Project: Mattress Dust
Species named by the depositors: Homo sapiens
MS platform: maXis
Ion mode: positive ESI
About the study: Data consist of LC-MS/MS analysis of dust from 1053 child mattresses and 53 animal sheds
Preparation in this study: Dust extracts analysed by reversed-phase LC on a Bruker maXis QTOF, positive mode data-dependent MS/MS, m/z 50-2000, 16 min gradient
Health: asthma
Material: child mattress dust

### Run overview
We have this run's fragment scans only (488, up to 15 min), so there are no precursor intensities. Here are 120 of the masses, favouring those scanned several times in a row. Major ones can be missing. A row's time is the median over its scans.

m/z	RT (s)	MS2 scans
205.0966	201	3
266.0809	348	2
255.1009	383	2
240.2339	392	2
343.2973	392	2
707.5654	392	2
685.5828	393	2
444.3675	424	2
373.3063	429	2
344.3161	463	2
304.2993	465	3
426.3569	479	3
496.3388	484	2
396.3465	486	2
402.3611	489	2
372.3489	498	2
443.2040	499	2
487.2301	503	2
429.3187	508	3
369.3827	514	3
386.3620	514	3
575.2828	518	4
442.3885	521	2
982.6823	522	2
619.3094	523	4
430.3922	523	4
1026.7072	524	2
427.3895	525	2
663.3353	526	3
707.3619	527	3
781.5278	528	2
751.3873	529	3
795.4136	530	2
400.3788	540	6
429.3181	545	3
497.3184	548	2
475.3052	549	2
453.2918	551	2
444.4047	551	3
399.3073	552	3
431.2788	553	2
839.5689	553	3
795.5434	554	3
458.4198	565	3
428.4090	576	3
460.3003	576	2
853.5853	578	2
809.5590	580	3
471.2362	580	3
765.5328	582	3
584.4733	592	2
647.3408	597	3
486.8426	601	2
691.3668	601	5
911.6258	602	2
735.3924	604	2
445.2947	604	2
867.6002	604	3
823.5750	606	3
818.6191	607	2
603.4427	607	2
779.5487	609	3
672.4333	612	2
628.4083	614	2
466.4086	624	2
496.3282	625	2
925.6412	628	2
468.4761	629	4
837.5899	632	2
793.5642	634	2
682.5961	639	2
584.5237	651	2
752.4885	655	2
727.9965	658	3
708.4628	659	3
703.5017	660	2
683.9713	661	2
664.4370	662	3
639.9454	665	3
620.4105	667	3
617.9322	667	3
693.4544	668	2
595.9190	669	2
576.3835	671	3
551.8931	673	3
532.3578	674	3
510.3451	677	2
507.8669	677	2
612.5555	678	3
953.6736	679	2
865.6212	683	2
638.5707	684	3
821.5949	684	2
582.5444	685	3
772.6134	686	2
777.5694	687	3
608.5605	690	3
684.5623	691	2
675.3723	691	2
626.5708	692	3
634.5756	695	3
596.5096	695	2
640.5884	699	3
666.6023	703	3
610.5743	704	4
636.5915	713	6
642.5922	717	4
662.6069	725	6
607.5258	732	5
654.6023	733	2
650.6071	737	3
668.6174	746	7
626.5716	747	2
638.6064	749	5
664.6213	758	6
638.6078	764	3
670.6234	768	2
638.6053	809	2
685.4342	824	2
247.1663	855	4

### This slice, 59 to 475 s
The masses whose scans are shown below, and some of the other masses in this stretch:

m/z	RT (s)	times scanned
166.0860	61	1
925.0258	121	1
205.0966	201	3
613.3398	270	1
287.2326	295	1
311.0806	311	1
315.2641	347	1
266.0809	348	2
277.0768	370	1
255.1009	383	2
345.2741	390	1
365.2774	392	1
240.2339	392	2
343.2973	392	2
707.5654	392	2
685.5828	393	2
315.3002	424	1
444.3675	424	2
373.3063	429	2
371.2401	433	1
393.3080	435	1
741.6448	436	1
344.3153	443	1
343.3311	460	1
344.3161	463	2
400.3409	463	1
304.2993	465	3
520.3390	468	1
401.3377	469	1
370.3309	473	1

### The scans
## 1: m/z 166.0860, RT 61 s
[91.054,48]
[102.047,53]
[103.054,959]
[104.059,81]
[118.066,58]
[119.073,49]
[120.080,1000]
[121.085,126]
[M+H]+ of C9H11NO2; a weak lead is Phenylalanine, NC(Cc1ccccc1)C(=O)O or something close to it. Estimated probability 0.53.
Chance of each structure for C9H11NO2 [M+H]+: Phenylalanine, NC(Cc1ccccc1)C(=O)O: 0.36; other: 0.64
Peaks: m/z 91.054 C7H7+; m/z 103.054 C8H7+; m/z 118.066 C8H8N+; m/z 120.080 C8H10N+

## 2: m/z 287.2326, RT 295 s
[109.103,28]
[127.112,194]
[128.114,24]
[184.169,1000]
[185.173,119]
[M+H]+ of C15H30N2O3, probably carboxymethyl-dimethyl-[3-(octanoylamino)propyl]azanium, CCCCCCCC(=O)NCCC[N+](C)(C)CC(=O)[O-]. Estimated probability 0.82.
Chance of each structure for C15H30N2O3 [M+H]+: carboxymethyl-dimethyl-[3-(octanoylamino)propyl]azanium, CCCCCCCC(=O)NCCC[N+](C)(C)CC(=O)[O-]: 0.82; other: 0.18
Peaks: m/z 127.112 C8H15O+; m/z 184.169 C11H22NO+

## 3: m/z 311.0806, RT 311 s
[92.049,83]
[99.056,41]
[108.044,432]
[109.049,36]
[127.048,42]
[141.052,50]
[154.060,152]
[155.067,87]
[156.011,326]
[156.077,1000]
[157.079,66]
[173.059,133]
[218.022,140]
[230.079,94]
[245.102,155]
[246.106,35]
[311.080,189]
[M+H]+ of C12H14N4O4S, probably Sulfadimethoxine, COc1cc(NS(=O)(=O)c2ccc(N)cc2)nc(OC)n1. Estimated probability 0.78. Likely class: Benzene and substituted derivatives.
Chance of each structure for C12H14N4O4S [M+H]+: Sulfadimethoxine, COc1cc(NS(=O)(=O)c2ccc(N)cc2)nc(OC)n1: 0.78; sulphamoprine, COc1cc(OC)nc(NS(=O)(=O)c2ccc(N)cc2)n1: 0.09; Sulfadoxine, COc1ncnc(NS(=O)(=O)c2ccc(N)cc2)c1OC: 0.05; other: 0.08
Peaks: m/z 92.049 C6H6N+; m/z 99.056 C4H7N2O+; m/z 108.044 C6H6NO+; m/z 154.060 C6H8N3O2+; m/z 156.011 C6H6NO2S+; m/z 156.077 C6H10N3O2+; m/z 245.102 C12H13N4O2+; m/z 311.080 precursor

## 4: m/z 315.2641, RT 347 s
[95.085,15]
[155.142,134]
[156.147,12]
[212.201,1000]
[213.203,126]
Tentatively 2-[3-(decanoylamino)propyl-dimethylazaniumyl]acetate, CCCCCCCCCC(=O)NCCC[N+](C)(C)CC(=O)[O-] (C17H34N2O3, [M+H]+). Estimated probability 0.54.
Chance of each structure for C17H34N2O3 [M+H]+: 2-[3-(decanoylamino)propyl-dimethylazaniumyl]acetate, CCCCCCCCCC(=O)NCCC[N+](C)(C)CC(=O)[O-]: 0.54; other: 0.46
Peaks: m/z 155.142 C10H19O+; m/z 212.201 C13H26NO+

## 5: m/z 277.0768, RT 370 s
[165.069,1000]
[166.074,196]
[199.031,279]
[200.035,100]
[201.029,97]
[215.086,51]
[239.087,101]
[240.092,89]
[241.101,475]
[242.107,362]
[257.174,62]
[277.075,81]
[M+H-H2O]+ of C19H15ClO, probably (2-Chlorophenyl)diphenylmethanol, OC(c1ccccc1)(c1ccccc1)c1ccccc1Cl. Estimated probability 0.76. Likely class: Triphenyl compounds.
Chance of each structure for C19H15ClO [M+H-H2O]+: (2-Chlorophenyl)diphenylmethanol, OC(c1ccccc1)(c1ccccc1)c1ccccc1Cl: 0.76; other: 0.24
Peaks: m/z 165.069 C13H9+; m/z 199.031 C13H8Cl+; m/z 215.086 C17H11+; m/z 241.101 C19H13+; m/z 277.075 precursor

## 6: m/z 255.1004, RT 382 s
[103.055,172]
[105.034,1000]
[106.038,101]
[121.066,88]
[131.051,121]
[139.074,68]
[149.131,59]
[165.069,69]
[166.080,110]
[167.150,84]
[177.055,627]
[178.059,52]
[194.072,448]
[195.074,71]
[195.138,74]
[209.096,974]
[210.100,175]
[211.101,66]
Tentative: Ketoprofen (C16H14O3, [M+H]+), CC(C(=O)O)c1cccc(C(=O)c2ccccc2)c1, or a close isomer.
Peaks: m/z 105.034 C7H5O+; m/z 121.066 C8H9O+; m/z 131.051 C9H7O+; m/z 165.069 C13H9+; m/z 177.055 C10H9O3+; m/z 209.096 C15H13O+

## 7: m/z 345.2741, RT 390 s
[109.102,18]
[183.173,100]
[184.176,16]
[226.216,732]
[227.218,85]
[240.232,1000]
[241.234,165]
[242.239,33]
Ion formula probably C18H37N2O4+. Estimated probability 0.52.
Peaks: m/z 183.173 C12H23O+; m/z 226.216 C14H28NO+; m/z 240.232 C15H30NO+

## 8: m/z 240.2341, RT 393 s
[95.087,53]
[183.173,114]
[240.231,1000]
Ion formula probably C15H30NO+. May be an in-source fragment. Estimated probability 0.89.
Peaks: m/z 95.087 C7H11+; m/z 183.173 C12H23O+; m/z 240.231 precursor

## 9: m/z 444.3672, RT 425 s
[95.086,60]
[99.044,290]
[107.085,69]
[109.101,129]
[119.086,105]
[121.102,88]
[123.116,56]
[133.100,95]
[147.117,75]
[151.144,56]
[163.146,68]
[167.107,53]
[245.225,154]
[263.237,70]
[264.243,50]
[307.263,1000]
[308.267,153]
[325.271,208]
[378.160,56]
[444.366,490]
Fragments with one fitting formula: 121.102 C9H13+, 95.086 C7H11+. Formula: undetermined. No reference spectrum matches.

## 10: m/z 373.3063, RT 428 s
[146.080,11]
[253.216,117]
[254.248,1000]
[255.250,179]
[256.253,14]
[M+H]+ of C20H40N2O4; probably CCCCCCCCCCCCCC(=O)NCCN(CCO)CC(=O)O or a near isomer. Estimated probability 0.81. Likely class: Carboxylic acids and derivatives.
Peaks: m/z 253.216 C16H29O2+; m/z 254.248 C16H32NO+

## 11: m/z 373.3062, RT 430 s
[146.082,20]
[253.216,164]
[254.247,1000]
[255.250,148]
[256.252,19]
[M+H]+ of C20H40N2O4; probably CCCCCCCCCCCCCC(=O)NCCN(CCO)CC(=O)O or a near isomer. Estimated probability 0.80. Likely class: Carboxylic acids and derivatives.
Peaks: m/z 253.216 C16H29O2+; m/z 254.247 C16H32NO+

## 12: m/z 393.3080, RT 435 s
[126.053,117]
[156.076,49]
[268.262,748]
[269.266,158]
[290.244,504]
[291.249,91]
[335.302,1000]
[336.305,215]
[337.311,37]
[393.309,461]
[M+Na]+ of C21H42N2O3; a weak lead is Myristamidopropyl betaine, CCCCCCCCCCCCCC(=O)NCCC[N+](C)(C)CC(=O)[O-] or something close to it. Estimated probability 0.51.
Peaks: m/z 268.262 C17H34NO+; m/z 393.309 precursor

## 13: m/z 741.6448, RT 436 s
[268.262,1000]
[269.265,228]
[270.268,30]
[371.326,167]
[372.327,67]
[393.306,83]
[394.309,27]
Ion formula probably C42H85N4O6+. Estimated probability 0.81.
Peaks: m/z 268.262 C17H34NO+; m/z 371.326 C21H43N2O3+; m/z 393.306 C18H41N4O5+

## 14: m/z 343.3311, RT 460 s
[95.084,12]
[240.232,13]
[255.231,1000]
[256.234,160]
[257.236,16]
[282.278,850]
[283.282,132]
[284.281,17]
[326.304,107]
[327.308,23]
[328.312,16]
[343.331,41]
Likely formula C20H42N2O2 ([M+H]+, ion C20H43N2O2+). Estimated probability 0.95.
Peaks: m/z 255.231 C16H31O2+; m/z 282.278 C18H36NO+; m/z 326.304 C20H40NO2+; m/z 343.331 precursor

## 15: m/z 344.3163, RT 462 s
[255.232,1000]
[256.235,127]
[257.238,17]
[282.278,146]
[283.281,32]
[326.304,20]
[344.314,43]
Ion formula probably C20H42NO3+. Estimated probability 0.74.
Peaks: m/z 255.232 C16H31O2+; m/z 282.278 C18H36NO+; m/z 344.314 precursor

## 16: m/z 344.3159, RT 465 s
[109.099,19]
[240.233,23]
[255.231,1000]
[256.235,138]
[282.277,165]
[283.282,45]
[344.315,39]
Ion formula probably C20H42NO3+. Estimated probability 0.74.
Peaks: m/z 255.231 C16H31O2+; m/z 282.277 C18H36NO+; m/z 344.315 precursor

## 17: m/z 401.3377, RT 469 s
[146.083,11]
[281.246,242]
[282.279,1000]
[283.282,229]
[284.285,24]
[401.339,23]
[M+H]+ of C22H44N2O4; a weak lead is CCCCCCCCCCCCCCCC(=O)NCCN(CCO)CC(=O)O or something close to it. Estimated probability 0.62.
Peaks: m/z 281.246 C18H33O2+; m/z 282.279 C18H36NO+; m/z 401.339 precursor

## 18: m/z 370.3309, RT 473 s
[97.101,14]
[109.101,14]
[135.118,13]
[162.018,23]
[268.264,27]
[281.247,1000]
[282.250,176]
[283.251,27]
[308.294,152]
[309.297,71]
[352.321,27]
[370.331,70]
Likely formula C22H44NO3 ([M]+, ion C22H44NO3+). Estimated probability 0.79.
Chance of each structure for C22H44NO3 [M]+: CCCCCCC=CCCCCCCCC(=O)OCC[N+](C)(C)CCO (in silico): 0.19; other: 0.81
Peaks: m/z 281.247 C18H33O2+; m/z 308.294 C20H38NO+; m/z 370.331 precursor

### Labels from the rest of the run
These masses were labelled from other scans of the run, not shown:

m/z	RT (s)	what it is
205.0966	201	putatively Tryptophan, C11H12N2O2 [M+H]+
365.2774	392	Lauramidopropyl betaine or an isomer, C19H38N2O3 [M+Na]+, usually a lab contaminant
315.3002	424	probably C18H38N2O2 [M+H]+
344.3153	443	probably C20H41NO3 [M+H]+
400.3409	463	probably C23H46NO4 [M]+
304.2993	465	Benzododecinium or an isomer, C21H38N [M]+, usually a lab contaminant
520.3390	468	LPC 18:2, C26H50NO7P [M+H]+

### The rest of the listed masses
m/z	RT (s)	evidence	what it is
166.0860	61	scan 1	tentatively Phenylalanine or an isomer, C9H11NO2 [M+H]+
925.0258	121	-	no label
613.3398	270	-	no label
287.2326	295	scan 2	likely carboxymethyl-dimethyl-[3-(octanoylamino)propyl]azanium, C15H30N2O3 [M+H]+, usually a lab contaminant
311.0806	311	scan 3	likely Sulfadimethoxine, C12H14N4O4S [M+H]+, often an added standard
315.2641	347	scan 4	tentatively 2-[3-(decanoylamino)propyl-dimethylazaniumyl]acetate, C17H34N2O3 [M+H]+, usually a lab contaminant
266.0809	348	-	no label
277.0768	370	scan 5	likely (2-Chlorophenyl)diphenylmethanol, C19H15ClO [M+H-H2O]+
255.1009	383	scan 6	tentatively Ketoprofen or an isomer, C16H14O3 [M+H]+
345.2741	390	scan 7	tentatively C18H37N2O4+
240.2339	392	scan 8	tentatively C15H30NO+
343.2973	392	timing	probably [M+H]+ of the molecule that gives 365.2774 (Lauramidopropyl betaine or an isomer), usually a lab contaminant
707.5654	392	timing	probably [2M+Na]+ of the molecule that gives 365.2774 (Lauramidopropyl betaine or an isomer), usually a lab contaminant
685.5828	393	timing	probably [2M+H]+ of the molecule that gives 365.2774 (Lauramidopropyl betaine or an isomer), usually a lab contaminant
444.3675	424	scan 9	no label
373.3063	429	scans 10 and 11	likely CCCCCCCCCCCCCC(=O)NCCN(CCO)CC(=O)O or an isomer, C20H40N2O4 [M+H]+, usually a lab contaminant
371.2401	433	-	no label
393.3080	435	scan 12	tentatively Myristamidopropyl betaine or an isomer, C21H42N2O3 [M+Na]+, usually a lab contaminant
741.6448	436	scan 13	tentatively C42H85N4O6+
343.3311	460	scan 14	probably C20H42N2O2 [M+H]+
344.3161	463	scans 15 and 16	tentatively C20H42NO3+
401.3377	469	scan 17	tentatively CCCCCCCCCCCCCCCC(=O)NCCN(CCO)CC(=O)O or an isomer, C22H44N2O4 [M+H]+, usually a lab contaminant
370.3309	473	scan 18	probably C22H44NO3 [M]+

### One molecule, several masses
- At 392 s, 4 masses probably come from one molecule, Lauramidopropyl betaine or an isomer (C19H38N2O3), usually a lab contaminant: 365.2774 [M+Na]+, 343.2973 [M+H]+, 685.5828 [2M+H]+ and 707.5654 [2M+Na]+.